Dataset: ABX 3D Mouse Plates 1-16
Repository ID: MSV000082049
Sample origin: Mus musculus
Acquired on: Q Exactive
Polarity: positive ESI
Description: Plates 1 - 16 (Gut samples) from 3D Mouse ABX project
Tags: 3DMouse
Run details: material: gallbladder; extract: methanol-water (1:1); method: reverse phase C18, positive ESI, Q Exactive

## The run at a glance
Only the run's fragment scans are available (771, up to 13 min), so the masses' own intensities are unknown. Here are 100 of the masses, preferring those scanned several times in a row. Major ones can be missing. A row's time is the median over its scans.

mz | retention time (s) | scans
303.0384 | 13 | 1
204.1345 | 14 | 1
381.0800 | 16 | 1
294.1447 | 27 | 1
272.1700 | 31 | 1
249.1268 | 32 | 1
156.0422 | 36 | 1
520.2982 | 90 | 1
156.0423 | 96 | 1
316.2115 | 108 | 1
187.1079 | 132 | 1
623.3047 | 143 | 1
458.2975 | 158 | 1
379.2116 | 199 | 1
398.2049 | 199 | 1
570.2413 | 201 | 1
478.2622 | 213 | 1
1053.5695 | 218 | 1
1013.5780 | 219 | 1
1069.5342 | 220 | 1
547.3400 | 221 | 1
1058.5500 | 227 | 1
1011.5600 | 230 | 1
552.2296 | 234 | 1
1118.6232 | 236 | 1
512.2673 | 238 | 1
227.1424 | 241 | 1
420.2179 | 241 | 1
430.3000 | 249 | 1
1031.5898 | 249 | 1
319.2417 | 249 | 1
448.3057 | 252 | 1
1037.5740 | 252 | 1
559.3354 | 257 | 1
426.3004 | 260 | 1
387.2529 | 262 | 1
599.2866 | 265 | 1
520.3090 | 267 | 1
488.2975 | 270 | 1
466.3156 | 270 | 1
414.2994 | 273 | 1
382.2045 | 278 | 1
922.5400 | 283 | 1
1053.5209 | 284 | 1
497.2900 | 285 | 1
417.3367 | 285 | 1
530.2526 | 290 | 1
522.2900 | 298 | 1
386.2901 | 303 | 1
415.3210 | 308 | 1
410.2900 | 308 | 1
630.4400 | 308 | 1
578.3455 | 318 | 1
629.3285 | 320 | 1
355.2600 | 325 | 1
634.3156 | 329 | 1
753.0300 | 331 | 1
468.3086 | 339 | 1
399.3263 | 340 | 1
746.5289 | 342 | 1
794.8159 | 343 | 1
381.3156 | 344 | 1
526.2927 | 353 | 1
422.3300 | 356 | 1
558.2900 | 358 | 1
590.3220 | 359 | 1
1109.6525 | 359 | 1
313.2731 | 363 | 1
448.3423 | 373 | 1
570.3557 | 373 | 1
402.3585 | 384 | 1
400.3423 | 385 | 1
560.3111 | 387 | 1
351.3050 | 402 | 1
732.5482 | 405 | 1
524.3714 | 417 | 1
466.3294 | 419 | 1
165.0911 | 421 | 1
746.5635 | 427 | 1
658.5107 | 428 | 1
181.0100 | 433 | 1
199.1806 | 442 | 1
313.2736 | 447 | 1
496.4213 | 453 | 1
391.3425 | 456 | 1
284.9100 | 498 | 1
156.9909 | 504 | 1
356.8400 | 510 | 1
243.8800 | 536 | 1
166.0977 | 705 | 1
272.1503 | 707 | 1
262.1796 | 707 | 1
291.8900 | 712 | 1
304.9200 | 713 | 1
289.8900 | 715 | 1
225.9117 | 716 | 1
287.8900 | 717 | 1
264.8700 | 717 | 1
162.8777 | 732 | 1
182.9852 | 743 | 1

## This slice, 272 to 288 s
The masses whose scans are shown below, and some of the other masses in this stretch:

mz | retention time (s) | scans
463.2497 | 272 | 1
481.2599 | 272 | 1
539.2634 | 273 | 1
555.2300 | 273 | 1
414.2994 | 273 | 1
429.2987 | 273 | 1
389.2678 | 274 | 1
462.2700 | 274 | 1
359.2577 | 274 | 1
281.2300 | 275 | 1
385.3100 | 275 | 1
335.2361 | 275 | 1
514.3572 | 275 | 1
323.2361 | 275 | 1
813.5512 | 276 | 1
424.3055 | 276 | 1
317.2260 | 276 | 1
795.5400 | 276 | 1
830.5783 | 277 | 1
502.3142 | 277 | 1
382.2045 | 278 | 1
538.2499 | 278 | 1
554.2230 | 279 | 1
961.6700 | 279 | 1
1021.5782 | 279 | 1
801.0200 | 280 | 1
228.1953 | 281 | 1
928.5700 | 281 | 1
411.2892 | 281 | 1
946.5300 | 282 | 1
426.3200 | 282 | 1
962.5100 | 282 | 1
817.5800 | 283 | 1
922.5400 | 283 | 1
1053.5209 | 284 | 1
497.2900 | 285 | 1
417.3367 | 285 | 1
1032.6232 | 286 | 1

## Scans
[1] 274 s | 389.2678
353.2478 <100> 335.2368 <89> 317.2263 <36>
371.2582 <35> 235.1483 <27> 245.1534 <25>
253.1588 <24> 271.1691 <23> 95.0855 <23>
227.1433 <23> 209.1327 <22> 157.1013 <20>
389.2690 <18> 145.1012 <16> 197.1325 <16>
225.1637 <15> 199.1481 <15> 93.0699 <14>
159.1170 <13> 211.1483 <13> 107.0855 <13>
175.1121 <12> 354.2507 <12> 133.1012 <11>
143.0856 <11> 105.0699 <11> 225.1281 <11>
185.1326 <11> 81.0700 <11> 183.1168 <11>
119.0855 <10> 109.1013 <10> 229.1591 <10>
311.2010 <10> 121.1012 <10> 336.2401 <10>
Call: Composition C24H37O4+; not identified further. Confidence 1.00. Class: Steroids and steroid derivatives.
Peaks:
  389.2690 C24H37O4+ (precursor)
  371.2582 C24H35O3+ (H2O lost)
  353.2478 C24H33O2+ (2 H2O lost)
  335.2368 C24H31O+ (3 H2O lost)
  317.2263 C24H29+
  311.2010 C21H27O2+
  271.1691 C18H23O2+ (C6H14O2 lost)
  245.1534 C16H21O2+ (C8H16O2 lost)
  229.1591 C16H21O+ (C8H16O3 lost)
  227.1433 C16H19O+ (C8H18O3 lost)
  225.1637 C17H21+ (C7H16O4 lost)
  211.1483 C16H19+ (C8H18O4 lost)
  209.1327 C16H17+
  199.1481 C15H19+ (C9H18O4 lost)
  197.1325 C15H17+ (C9H20O4 lost)
  185.1326 C14H17+
  183.1168 C14H15+
  175.1121 C12H15O+
  159.1170 C12H15+
  157.1013 C12H13+
  145.1012 C11H13+
  143.0856 C11H11+
  133.1012 C10H13+
  121.1012 C9H13+
  119.0855 C9H11+
  109.1013 C8H13+
  107.0855 C8H11+
  105.0699 C8H9+
  95.0855 C7H11+
  93.0699 C7H9+
  81.0700 C6H9+

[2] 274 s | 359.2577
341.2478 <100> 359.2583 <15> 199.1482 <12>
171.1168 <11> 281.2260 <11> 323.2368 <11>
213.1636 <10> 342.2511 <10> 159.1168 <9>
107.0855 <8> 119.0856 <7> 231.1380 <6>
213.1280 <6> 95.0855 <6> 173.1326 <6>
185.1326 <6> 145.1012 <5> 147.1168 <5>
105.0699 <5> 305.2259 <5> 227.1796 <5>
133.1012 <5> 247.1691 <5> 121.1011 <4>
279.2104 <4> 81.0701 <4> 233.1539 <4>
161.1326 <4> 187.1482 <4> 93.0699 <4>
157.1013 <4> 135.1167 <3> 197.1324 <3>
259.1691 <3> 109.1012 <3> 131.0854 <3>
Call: [M+H-2H2O]+ of C23H38O5; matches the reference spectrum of OC1CC2C(C(O)CC3CC(O)CCC32C)C2CCC(C(C)CC(=O)O)C12C.
Peaks:
  359.2583 C23H35O3+ (precursor)
  341.2478 C23H33O2+ (H2O lost)
  323.2368 C23H31O+ (2 H2O lost)
  305.2259 C23H29+ (3 H2O lost)
  281.2260 C21H29+ (C2H6O3 lost)
  279.2104 C21H27+
  259.1691 C17H23O2+ (C6H12O lost)
  247.1691 C16H23O2+ (C7H12O lost)
  233.1539 C15H21O2+ (C8H14O lost)
  231.1380 C15H19O2+ (C8H16O lost)
  227.1796 C17H23+ (C6H12O3 lost)
  213.1636 C16H21+ (C7H14O3 lost)
  213.1280 C15H17O+ (C8H18O2 lost)
  199.1482 C15H19+ (C8H16O3 lost)
  197.1324 C15H17+ (C8H18O3 lost)
  187.1482 C14H19+ (C9H16O3 lost)
  185.1326 C14H17+ (C9H18O3 lost)
  173.1326 C13H17+ (C10H18O3 lost)
  171.1168 C13H15+ (C10H20O3 lost)
  161.1326 C12H17+ (C11H18O3 lost)
  159.1168 C12H15+
  157.1013 C12H13+
  147.1168 C11H15+
  145.1012 C11H13+
  135.1167 C10H15+
  133.1012 C10H13+
  131.0854 C10H11+
  121.1011 C9H13+
  119.0856 C9H11+
  107.0855 C8H11+
  105.0699 C8H9+

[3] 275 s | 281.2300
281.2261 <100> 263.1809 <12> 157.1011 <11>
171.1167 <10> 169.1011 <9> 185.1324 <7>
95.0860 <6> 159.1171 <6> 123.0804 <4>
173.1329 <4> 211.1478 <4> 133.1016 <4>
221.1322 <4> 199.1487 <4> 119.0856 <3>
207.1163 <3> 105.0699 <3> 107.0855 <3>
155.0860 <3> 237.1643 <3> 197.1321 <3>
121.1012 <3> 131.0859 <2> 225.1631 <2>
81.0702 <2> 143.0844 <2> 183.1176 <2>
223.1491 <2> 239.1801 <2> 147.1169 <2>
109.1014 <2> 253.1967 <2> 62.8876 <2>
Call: Small ions: 121.1012 C9H13+, 109.1014 C8H13+, 107.0855 C8H11+, 95.0860 C7H11+, 81.0702 C6H9+.

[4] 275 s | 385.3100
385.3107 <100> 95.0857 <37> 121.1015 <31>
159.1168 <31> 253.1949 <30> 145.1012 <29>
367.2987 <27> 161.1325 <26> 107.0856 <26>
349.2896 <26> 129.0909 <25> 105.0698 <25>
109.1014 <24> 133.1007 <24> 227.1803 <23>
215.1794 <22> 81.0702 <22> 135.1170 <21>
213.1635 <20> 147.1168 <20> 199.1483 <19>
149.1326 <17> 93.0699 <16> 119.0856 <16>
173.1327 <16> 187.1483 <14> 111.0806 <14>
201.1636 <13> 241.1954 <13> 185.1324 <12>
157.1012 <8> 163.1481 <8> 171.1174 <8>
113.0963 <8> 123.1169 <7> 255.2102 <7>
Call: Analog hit: 24-oxocholesterol (LMST01010133) | CC(C)C(=O)CCC(C)C1CCC2C3CC=C4CC(O)CCC4(C)C3CCC12C | [M+H-H2O]+ | delta +1.9793 | +O -CH2. That gives C26H41O2+. The link is tentative.
Peaks:
  385.3107 C26H41O2+ (precursor)
  367.2987 C26H39O+ (H2O lost)
  255.2102 C19H27+ (C7H14O2 lost)
  253.1949 C19H25+ (C7H16O2 lost)
  215.1794 C16H23+ (C10H18O2 lost)
  213.1635 C16H21+ (C10H20O2 lost)
  201.1636 C15H21+ (C11H20O2 lost)
  199.1483 C15H19+ (C11H22O2 lost)
  187.1483 C14H19+ (C12H22O2 lost)
  185.1324 C14H17+
  173.1327 C13H17+
  171.1174 C13H15+
  163.1481 C12H19+
  161.1325 C12H17+
  159.1168 C12H15+
  157.1012 C12H13+
  149.1326 C11H17+
  147.1168 C11H15+
  145.1012 C11H13+
  135.1170 C10H15+
  133.1007 C10H13+
  129.0909 C7H13O2+
  123.1169 C9H15+
  121.1015 C9H13+
  119.0856 C9H11+
  111.0806 C7H11O+
  109.1014 C8H13+
  107.0856 C8H11+
  105.0698 C8H9+
  95.0857 C7H11+
  93.0699 C7H9+
  81.0702 C6H9+

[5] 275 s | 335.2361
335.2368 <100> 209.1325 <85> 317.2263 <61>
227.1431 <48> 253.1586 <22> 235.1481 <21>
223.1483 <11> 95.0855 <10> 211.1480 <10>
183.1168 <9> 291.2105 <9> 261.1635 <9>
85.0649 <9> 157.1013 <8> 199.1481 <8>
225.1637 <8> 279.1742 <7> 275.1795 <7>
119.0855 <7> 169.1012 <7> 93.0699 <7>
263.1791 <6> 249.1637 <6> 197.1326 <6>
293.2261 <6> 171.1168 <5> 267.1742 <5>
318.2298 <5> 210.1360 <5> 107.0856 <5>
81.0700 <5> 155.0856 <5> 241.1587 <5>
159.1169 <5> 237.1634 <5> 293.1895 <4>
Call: Ion formula probably C24H31O+. Confidence 0.85.
Peaks:
  335.2368 C24H31O+ (precursor)
  317.2263 C24H29+ (H2O lost)
  293.2261 C22H29+ (C2H2O lost)
  293.1895 C21H25O+ (C3H6 lost)
  291.2105 C22H27+ (C2H4O lost)
  279.1742 C20H23O+ (C4H8 lost)
  275.1795 C21H23+ (C3H8O lost)
  267.1742 C19H23O+ (C5H8 lost)
  263.1791 C20H23+ (C4H8O lost)
  261.1635 C20H21+ (C4H10O lost)
  253.1586 C18H21O+ (C6H10 lost)
  249.1637 C19H21+ (C5H10O lost)
  241.1587 C17H21O+ (C7H10 lost)
  237.1634 C18H21+ (C6H10O lost)
  235.1481 C18H19+ (C6H12O lost)
  227.1431 C16H19O+ (C8H12 lost)
  225.1637 C17H21+ (C7H10O lost)
  223.1483 C17H19+ (C7H12O lost)
  211.1480 C16H19+ (C8H12O lost)
  209.1325 C16H17+ (C8H14O lost)
  199.1481 C15H19+ (C9H12O lost)
  197.1326 C15H17+ (C9H14O lost)
  183.1168 C14H15+ (C10H16O lost)
  171.1168 C13H15+ (C11H16O lost)
  169.1012 C13H13+ (C11H18O lost)
  159.1169 C12H15+ (C12H16O lost)
  157.1013 C12H13+ (C12H18O lost)
  155.0856 C12H11+ (C12H20O lost)
  119.0855 C9H11+
  107.0856 C8H11+
  95.0855 C7H11+
  93.0699 C7H9+
  85.0649 C5H9O+
  81.0700 C6H9+

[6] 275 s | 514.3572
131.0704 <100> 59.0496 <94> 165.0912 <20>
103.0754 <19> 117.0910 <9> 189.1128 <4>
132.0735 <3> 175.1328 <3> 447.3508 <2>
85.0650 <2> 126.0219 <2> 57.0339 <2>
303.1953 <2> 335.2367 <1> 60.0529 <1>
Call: Ion C24H52NO10+, likely [M+NH4]+ of C24H48O10; structure open. Confidence 0.97.
Structure candidates for C24H48O10 [M+NH4]+, most likely first:
  CC(O)COC(C)COC(C)COC(C)COC(C)COC(C)COC(C)COC(C)C(=O)O (in silico) 16%
  CC(O)COC(C)COC(C)COC(C)C(=O)OC(C)COC(C)COC(C)COC(C)CO 8%
  CC(O)COC(C)COC(C)COC(C)COC(C)COC(C)COC(C)COCCC(=O)O 4%
  something else 72%
Peaks:
  189.1128 C9H17O4+
  165.0912 C10H13O2+
  131.0704 C6H11O3+
  117.0910 C6H13O2+
  103.0754 C5H11O2+
  59.0496 C3H7O+

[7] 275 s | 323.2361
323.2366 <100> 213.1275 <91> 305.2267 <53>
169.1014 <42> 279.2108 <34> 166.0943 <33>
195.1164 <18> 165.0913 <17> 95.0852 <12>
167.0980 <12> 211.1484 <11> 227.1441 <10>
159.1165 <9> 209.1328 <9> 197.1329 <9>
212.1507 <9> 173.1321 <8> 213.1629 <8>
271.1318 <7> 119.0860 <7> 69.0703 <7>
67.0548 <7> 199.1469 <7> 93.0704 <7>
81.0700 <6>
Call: Ion formula probably C23H31O+. Confidence 0.69.
Peaks:
  323.2366 C23H31O+ (precursor)
  305.2267 C23H29+ (H2O lost)
  279.2108 C21H27+ (C2H4O lost)
  227.1441 C16H19O+ (C7H12 lost)
  213.1275 C15H17O+ (C8H14 lost)
  211.1484 C16H19+ (C7H12O lost)
  209.1328 C16H17+ (C7H14O lost)
  197.1329 C15H17+ (C8H14O lost)
  195.1164 C15H15+ (C8H16O lost)
  173.1321 C13H17+ (C10H14O lost)
  169.1014 C13H13+ (C10H18O lost)
  159.1165 C12H15+ (C11H16O lost)
  119.0860 C9H11+
  95.0852 C7H11+
  93.0704 C7H9+
  81.0700 C6H9+
  69.0703 C5H9+
  67.0548 C5H7+

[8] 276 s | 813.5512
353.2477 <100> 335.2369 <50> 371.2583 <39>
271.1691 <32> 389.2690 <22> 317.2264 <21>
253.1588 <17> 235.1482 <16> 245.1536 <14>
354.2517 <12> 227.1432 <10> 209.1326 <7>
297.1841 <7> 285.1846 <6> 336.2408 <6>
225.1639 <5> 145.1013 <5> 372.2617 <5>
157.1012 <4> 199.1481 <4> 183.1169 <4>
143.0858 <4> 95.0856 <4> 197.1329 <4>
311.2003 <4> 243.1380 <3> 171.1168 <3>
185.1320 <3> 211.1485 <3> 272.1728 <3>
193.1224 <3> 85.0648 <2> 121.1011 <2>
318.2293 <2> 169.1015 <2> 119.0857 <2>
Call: Composition C48H77O10+; not identified further. Confidence 1.00. Class: Steroids and steroid derivatives.
Peaks:
  389.2690 C24H37O4+
  371.2583 C24H35O3+
  353.2477 C24H33O2+
  335.2369 C24H31O+
  317.2264 C24H29+
  297.1841 C20H25O2+
  285.1846 C19H25O2+
  271.1691 C18H23O2+
  253.1588 C18H21O+
  245.1536 C16H21O2+
  235.1482 C18H19+
  227.1432 C16H19O+
  225.1639 C17H21+
  209.1326 C16H17+
  199.1481 C15H19+
  183.1169 C14H15+
  157.1012 C12H13+
  145.1013 C11H13+
  143.0858 C11H11+
  95.0856 C7H11+

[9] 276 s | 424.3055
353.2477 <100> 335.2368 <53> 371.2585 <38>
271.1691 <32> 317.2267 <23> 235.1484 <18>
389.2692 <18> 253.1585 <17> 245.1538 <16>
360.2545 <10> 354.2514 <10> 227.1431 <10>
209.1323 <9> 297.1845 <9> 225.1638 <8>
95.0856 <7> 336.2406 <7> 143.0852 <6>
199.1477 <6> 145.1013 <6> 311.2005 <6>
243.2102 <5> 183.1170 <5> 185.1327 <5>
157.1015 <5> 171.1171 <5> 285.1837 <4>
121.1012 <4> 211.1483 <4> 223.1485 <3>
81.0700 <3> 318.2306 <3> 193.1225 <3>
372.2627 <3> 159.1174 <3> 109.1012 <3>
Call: Tentatively 7-Ketodeoxycholic acid, CC(CCC(=O)O)C1CCC2C3C(=O)CC4CC(O)CCC4(C)C3CC(O)C12C (C24H38O5, [M+NH4]+). Confidence 0.66. Class: Steroids and steroid derivatives.
Structure candidates for C24H38O5 [M+NH4]+, most likely first:
  7-Ketodeoxycholic acid, CC(CCC(=O)O)C1CCC2C3C(=O)CC4CC(O)CCC4(C)C3CC(O)C12C 66%
  something else 34%
Peaks:
  389.2692 C24H37O4+ (H2O + NH3 lost)
  371.2585 C24H35O3+ (2 H2O + NH3 lost)
  360.2545 C22H34NO3+
  353.2477 C24H33O2+
  335.2368 C24H31O+
  311.2005 C21H27O2+
  243.2102 C18H27+ (C6H15NO5 lost)
  227.1431 C16H19O+
  225.1638 C17H21+
  209.1323 C16H17+
  199.1477 C15H19+
  185.1327 C14H17+
  183.1170 C14H15+
  171.1171 C13H15+
  157.1015 C12H13+
  145.1013 C11H13+
  143.0852 C11H11+
  95.0856 C7H11+

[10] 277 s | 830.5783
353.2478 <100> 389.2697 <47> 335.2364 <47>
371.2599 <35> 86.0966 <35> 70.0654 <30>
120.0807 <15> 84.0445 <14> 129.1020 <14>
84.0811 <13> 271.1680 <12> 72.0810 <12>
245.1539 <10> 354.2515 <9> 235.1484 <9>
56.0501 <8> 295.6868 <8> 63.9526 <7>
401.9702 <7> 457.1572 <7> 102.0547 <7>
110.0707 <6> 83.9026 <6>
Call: Comes out with scan 9, and the two masses fit one molecule, C24H38O5, as [M+NH4]+ there and [2M+NH4]+ here. Tentatively 7-Ketodeoxycholic acid, CC(CCC(=O)O)C1CCC2C3C(=O)CC4CC(O)CCC4(C)C3CC(O)C12C (C24H38O5, [2M+NH4]+). Confidence 0.62. Class: Steroids and steroid derivatives. Another ion of the same compound would help confirm this.
Peaks:
  389.2697 C24H37O4+
  371.2599 C24H35O3+
  353.2478 C24H33O2+
  335.2364 C24H31O+
  245.1539 C16H21O2+
  235.1484 C18H19+
  120.0807 C8H10N+
  102.0547 C4H8NO2+
  86.0966 C5H12N+
  84.0811 C5H10N+
  84.0445 C4H6NO+
  72.0810 C4H10N+
  70.0654 C4H8N+
  56.0501 C3H6N+

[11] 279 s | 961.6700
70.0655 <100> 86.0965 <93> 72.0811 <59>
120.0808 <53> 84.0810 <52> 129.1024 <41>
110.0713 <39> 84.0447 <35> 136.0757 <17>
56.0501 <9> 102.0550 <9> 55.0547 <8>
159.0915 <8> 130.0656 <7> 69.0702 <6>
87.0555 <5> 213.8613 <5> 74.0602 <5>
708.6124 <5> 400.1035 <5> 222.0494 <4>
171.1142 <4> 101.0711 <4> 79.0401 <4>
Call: Small ions: 159.0915 C10H11N2+, 136.0757 C8H10NO+, 130.0656 C9H8N+, 129.1024 C6H13N2O+, 120.0808 C8H10N+, 110.0713 C5H8N3+, 102.0550 C4H8NO2+, 87.0555 C3H7N2O+, 86.0965 C5H12N+, 84.0810 C5H10N+, 84.0447 C4H6NO+, 74.0602 C3H8NO+, 72.0811 C4H10N+, 70.0655 C4H8N+, 69.0702 C5H9+, 56.0501 C3H6N+, 55.0547 C4H7+.

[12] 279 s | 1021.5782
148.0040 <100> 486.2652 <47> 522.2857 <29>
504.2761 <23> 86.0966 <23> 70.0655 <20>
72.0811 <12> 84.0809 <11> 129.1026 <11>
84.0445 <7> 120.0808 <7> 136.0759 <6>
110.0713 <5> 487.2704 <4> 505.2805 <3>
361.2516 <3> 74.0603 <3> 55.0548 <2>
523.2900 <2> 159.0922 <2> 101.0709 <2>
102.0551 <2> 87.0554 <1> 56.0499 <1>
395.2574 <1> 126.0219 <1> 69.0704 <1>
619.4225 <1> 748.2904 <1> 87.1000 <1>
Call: Composition C52H90N2NaO12S2+; not identified further. Confidence 0.94. Class: Steroids and steroid derivatives.
Peaks:
  136.0759 C8H10NO+
  129.1026 C6H13N2O+
  120.0808 C8H10N+
  86.0966 C5H12N+
  84.0809 C5H10N+
  84.0445 C4H6NO+
  72.0811 C4H10N+
  70.0655 C4H8N+

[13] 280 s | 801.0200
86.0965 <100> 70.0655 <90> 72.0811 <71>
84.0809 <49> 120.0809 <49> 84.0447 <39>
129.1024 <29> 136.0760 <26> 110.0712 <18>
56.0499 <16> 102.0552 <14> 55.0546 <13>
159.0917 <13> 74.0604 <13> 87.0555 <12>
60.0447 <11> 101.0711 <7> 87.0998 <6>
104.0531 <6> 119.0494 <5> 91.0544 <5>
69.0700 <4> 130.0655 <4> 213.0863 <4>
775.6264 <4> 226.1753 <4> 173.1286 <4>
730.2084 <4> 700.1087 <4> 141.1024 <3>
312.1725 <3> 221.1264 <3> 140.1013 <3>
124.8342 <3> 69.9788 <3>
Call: Small ions: 159.0917 C10H11N2+, 136.0760 C8H10NO+, 129.1024 C6H13N2O+, 120.0809 C8H10N+, 110.0712 C5H8N3+, 102.0552 C4H8NO2+, 101.0711 C4H9N2O+, 87.0555 C3H7N2O+, 86.0965 C5H12N+, 84.0809 C5H10N+, 84.0447 C4H6NO+, 74.0604 C3H8NO+, 72.0811 C4H10N+, 70.0655 C4H8N+, 60.0447 C2H6NO+, 56.0499 C3H6N+, 55.0546 C4H7+.

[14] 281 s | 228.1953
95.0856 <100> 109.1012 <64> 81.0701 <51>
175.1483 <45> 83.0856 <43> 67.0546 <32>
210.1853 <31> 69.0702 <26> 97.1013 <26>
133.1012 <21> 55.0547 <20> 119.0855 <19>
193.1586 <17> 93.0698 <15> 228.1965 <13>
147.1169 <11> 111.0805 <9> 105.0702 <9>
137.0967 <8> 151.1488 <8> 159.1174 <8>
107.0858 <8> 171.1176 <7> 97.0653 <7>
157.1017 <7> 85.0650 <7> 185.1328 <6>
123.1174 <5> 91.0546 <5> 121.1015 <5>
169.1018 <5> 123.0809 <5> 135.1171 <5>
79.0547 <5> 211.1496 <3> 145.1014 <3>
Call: Composition C13H26NO2+; not identified further. Confidence 1.00. Class: Fatty Acyls.
Peaks:
  228.1965 C13H26NO2+ (precursor)
  210.1853 C13H24NO+ (H2O lost)
  193.1586 C13H21O+ (H2O + NH3 lost)
  175.1483 C13H19+ (2 H2O + NH3 lost)
  151.1488 C11H19+ (C2H7NO2 lost)
  147.1169 C11H15+
  135.1171 C10H15+
  133.1012 C10H13+
  123.1174 C9H15+ (C4H11NO2 lost)
  123.0809 C8H11O+
  121.1015 C9H13+
  119.0855 C9H11+
  111.0805 C7H11O+ (C6H15NO lost)
  109.1012 C8H13+ (C5H13NO2 lost)
  107.0858 C8H11+
  105.0702 C8H9+
  97.1013 C7H13+ (C6H13NO2 lost)
  97.0653 C6H9O+ (C7H17NO lost)
  95.0856 C7H11+ (C6H15NO2 lost)
  93.0698 C7H9+
  91.0546 C7H7+
  85.0650 C5H9O+ (C8H17NO lost)
  83.0856 C6H11+ (C7H15NO2 lost)
  81.0701 C6H9+ (C7H17NO2 lost)
  79.0547 C6H7+
  69.0702 C5H9+ (C8H17NO2 lost)
  67.0546 C5H7+ (C8H19NO2 lost)
  55.0547 C4H7+ (C9H19NO2 lost)

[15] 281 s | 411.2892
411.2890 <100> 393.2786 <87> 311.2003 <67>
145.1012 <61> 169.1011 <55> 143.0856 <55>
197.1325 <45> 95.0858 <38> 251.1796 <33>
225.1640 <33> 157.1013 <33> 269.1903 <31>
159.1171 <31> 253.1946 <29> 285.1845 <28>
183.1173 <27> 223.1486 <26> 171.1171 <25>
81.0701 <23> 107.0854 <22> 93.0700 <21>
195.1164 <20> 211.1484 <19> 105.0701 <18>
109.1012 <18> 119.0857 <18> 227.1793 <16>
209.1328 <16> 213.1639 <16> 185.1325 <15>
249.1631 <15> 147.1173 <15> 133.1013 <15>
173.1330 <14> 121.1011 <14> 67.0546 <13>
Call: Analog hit: trihydroxycholestanoic acid | CC(CCCC(C)C1CCC2C3C(O)CC4CC(O)CCC4(C)C3CC(O)C12C)C(=O)O | [M+H-2H2O]+ | delta -4.0313 | -H4. Ion formula C27H39O3+. The scaffold is a hypothesis.
Peaks:
  411.2890 C27H39O3+ (precursor)
  393.2786 C27H37O2+ (H2O lost)
  311.2003 C21H27O2+ (C6H12O lost)
  285.1845 C19H25O2+ (C8H14O lost)
  253.1946 C19H25+ (C8H14O3 lost)
  251.1796 C19H23+ (C8H16O3 lost)
  249.1631 C19H21+ (C8H18O3 lost)
  227.1793 C17H23+ (C10H16O3 lost)
  225.1640 C17H21+ (C10H18O3 lost)
  223.1486 C17H19+ (C10H20O3 lost)
  213.1639 C16H21+ (C11H18O3 lost)
  211.1484 C16H19+
  209.1328 C16H17+
  197.1325 C15H17+
  195.1164 C15H15+
  185.1325 C14H17+
  183.1173 C14H15+
  173.1330 C13H17+
  171.1171 C13H15+
  169.1011 C13H13+
  159.1171 C12H15+
  157.1013 C12H13+
  147.1173 C11H15+
  145.1012 C11H13+
  143.0856 C11H11+
  133.1013 C10H13+
  121.1011 C9H13+
  119.0857 C9H11+
  109.1012 C8H13+
  107.0854 C8H11+
  105.0701 C8H9+
  95.0858 C7H11+

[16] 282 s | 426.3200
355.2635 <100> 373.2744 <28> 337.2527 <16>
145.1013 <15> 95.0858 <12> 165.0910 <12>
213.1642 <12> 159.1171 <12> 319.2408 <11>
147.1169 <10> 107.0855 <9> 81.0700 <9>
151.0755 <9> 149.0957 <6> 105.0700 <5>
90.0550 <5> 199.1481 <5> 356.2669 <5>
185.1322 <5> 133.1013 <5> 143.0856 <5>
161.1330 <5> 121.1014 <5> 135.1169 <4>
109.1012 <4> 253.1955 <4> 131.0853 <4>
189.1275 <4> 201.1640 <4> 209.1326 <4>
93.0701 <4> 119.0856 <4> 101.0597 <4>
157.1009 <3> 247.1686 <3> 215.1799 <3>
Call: Composition C24H44NO5+; not identified further. Confidence 1.00. Class: Steroids and steroid derivatives.
Peaks:
  373.2744 C24H37O3+ (2 H2O + NH3 lost)
  355.2635 C24H35O2+
  337.2527 C24H33O+
  213.1642 C16H21+
  199.1481 C15H19+
  189.1275 C13H17O+
  185.1322 C14H17+
  165.0910 C10H13O2+
  161.1330 C12H17+
  159.1171 C12H15+
  151.0755 C9H11O2+
  149.0957 C10H13O+
  147.1169 C11H15+
  145.1013 C11H13+
  143.0856 C11H11+
  135.1169 C10H15+
  133.1013 C10H13+
  131.0853 C10H11+
  121.1014 C9H13+
  109.1012 C8H13+
  107.0855 C8H11+
  105.0700 C8H9+
  95.0858 C7H11+
  81.0700 C6H9+

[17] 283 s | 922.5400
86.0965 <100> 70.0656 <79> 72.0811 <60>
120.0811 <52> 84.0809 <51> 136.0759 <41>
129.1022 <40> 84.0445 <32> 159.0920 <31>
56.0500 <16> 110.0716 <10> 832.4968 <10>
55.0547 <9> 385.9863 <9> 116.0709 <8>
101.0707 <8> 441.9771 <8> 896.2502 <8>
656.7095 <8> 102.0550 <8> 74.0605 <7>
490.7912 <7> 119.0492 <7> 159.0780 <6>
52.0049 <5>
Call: Small ions: 159.0920 C10H11N2+, 136.0759 C8H10NO+, 129.1022 C6H13N2O+, 120.0811 C8H10N+, 116.0709 C5H10NO2+, 110.0716 C5H8N3+, 102.0550 C4H8NO2+, 101.0707 C4H9N2O+, 86.0965 C5H12N+, 84.0809 C5H10N+, 84.0445 C4H6NO+, 74.0605 C3H8NO+, 72.0811 C4H10N+, 70.0656 C4H8N+, 56.0500 C3H6N+, 55.0547 C4H7+.

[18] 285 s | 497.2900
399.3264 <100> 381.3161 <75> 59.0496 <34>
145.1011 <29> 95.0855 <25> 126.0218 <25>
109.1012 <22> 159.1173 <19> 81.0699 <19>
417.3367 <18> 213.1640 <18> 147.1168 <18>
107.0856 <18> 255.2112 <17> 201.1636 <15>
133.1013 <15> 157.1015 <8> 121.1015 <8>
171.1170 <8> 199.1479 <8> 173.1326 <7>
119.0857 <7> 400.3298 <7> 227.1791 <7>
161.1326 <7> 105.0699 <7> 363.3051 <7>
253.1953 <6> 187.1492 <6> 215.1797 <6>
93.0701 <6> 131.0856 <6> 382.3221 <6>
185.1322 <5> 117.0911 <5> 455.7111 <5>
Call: 5b-Cyprinol sulfate, CC(CCCC(CO)COS(=O)(=O)O)C1CCC2C3C(O)CC4CC(O)CCC4(C)C3CC(O)C12C or a close isomer (C27H48O8S, [M+H-2H2O]+). Confidence 0.94. Class: Steroids and steroid derivatives.
Structure candidates for C27H48O8S [M+H-2H2O]+, most likely first:
  CC(CCCC(C)(O)COS(=O)(=O)O)C1CCC2C3C(O)CC4CC(O)CCC4(C)C3CC(O)C12C 7%
  5b-Cyprinol sulfate, CC(CCCC(CO)COS(=O)(=O)O)C1CCC2C3C(O)CC4CC(O)CCC4(C)C3CC(O)C12C 7%
  something else 86%
Peaks:
  417.3367 C27H45O3+ (SO3 lost)
  399.3264 C27H43O2+ (H2O4S lost)
  255.2112 C19H27+
  253.1953 C19H25+
  227.1791 C17H23+
  215.1797 C16H23+
  213.1640 C16H21+
  201.1636 C15H21+
  199.1479 C15H19+
  187.1492 C14H19+
  185.1322 C14H17+
  173.1326 C13H17+
  171.1170 C13H15+
  161.1326 C12H17+
  159.1173 C12H15+
  157.1015 C12H13+
  147.1168 C11H15+
  145.1011 C11H13+
  133.1013 C10H13+
  131.0856 C10H11+
  121.1015 C9H13+
  119.0857 C9H11+
  117.0911 C6H13O2+
  109.1012 C8H13+
  107.0856 C8H11+
  105.0699 C8H9+
  95.0855 C7H11+
  93.0701 C7H9+
  81.0699 C6H9+
  59.0496 C3H7O+

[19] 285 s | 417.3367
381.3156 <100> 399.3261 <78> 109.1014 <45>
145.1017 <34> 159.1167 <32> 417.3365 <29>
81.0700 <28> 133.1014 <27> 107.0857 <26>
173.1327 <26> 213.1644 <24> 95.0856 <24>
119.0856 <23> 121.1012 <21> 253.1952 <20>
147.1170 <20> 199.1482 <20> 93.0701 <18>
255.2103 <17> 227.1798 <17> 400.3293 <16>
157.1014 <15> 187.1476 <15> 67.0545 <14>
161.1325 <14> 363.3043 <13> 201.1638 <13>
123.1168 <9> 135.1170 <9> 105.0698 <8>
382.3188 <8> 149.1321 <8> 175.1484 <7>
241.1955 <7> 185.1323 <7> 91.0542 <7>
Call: Composition C27H45O3+; not identified further. Confidence 1.00. Class: Steroids and steroid derivatives.
Peaks:
  417.3365 C27H45O3+ (precursor)
  399.3261 C27H43O2+ (H2O lost)
  381.3156 C27H41O+ (2 H2O lost)
  363.3043 C27H39+ (3 H2O lost)
  255.2103 C19H27+ (C8H18O3 lost)
  241.1955 C18H25+ (C9H20O3 lost)
  227.1798 C17H23+ (C10H22O3 lost)
  213.1644 C16H21+
  201.1638 C15H21+
  199.1482 C15H19+
  187.1476 C14H19+
  185.1323 C14H17+
  175.1484 C13H19+
  173.1327 C13H17+
  161.1325 C12H17+
  159.1167 C12H15+
  157.1014 C12H13+
  149.1321 C11H17+
  147.1170 C11H15+
  145.1017 C11H13+
  135.1170 C10H15+
  133.1014 C10H13+
  123.1168 C9H15+
  121.1012 C9H13+
  119.0856 C9H11+
  109.1014 C8H13+
  107.0857 C8H11+
  105.0698 C8H9+
  95.0856 C7H11+
  93.0701 C7H9+
  91.0542 C7H7+
  81.0700 C6H9+
  67.0545 C5H7+

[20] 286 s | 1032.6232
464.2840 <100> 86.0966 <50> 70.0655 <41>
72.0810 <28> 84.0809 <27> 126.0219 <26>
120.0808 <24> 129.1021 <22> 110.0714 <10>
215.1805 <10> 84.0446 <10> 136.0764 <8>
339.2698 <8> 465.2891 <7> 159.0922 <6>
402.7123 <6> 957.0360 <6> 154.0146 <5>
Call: Small ions: 159.0922 C10H11N2+, 136.0764 C8H10NO+, 129.1021 C6H13N2O+, 120.0808 C8H10N+, 110.0714 C5H8N3+, 86.0966 C5H12N+, 84.0809 C5H10N+, 84.0446 C4H6NO+, 72.0810 C4H10N+, 70.0655 C4H8N+.

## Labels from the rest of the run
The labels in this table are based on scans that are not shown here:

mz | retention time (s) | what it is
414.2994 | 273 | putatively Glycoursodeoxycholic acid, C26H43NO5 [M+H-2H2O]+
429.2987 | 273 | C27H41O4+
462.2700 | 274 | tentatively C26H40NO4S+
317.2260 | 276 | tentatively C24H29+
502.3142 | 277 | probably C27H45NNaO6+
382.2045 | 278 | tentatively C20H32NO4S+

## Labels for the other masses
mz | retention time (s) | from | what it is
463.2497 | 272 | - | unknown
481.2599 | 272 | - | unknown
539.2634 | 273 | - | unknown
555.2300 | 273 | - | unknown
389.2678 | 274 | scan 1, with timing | probably [M+H-H2O]+ of the molecule that gives 424.3055 (tentatively 7-Ketodeoxycholic acid)
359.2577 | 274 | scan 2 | putatively CC(CC(=O)O)C1CCC2C3C(O)CC4CC(O)CCC4(C)C3CC(O)C12C, C23H38O5 [M+H-2H2O]+
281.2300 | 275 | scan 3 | unknown
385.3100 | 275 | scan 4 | C26H41O2+
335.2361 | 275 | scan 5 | tentatively C24H31O+
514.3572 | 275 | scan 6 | probably C24H48O10 [M+NH4]+
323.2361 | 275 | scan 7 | tentatively C23H31O+
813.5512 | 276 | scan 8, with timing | probably [2M+H]+ of the molecule that gives 424.3055 (tentatively 7-Ketodeoxycholic acid)
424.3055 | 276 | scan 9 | tentatively 7-Ketodeoxycholic acid, C24H38O5 [M+NH4]+
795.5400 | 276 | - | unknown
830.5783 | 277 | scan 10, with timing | probably [2M+NH4]+ of the molecule that gives 424.3055 (tentatively 7-Ketodeoxycholic acid)
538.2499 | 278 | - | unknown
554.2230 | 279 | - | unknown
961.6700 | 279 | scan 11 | unknown
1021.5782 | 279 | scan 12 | C52H90N2NaO12S2+
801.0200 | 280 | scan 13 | unknown
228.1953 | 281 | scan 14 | C13H26NO2+
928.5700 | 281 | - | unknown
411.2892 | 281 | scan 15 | C27H39O3+
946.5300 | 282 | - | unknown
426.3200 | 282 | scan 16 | C24H44NO5+
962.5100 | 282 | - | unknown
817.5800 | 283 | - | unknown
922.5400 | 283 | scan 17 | unknown
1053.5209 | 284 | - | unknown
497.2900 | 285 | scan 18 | 5b-Cyprinol sulfate or an isomer, C27H48O8S [M+H-2H2O]+
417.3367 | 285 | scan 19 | C27H45O3+
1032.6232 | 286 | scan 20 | unknown

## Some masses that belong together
- At 276 s, 4 masses probably come from one molecule, tentatively 7-Ketodeoxycholic acid (C24H38O5): 424.3055 [M+NH4]+, 389.2678 [M+H-H2O]+, 813.5512 [2M+H]+ and 830.5783 [2M+NH4]+.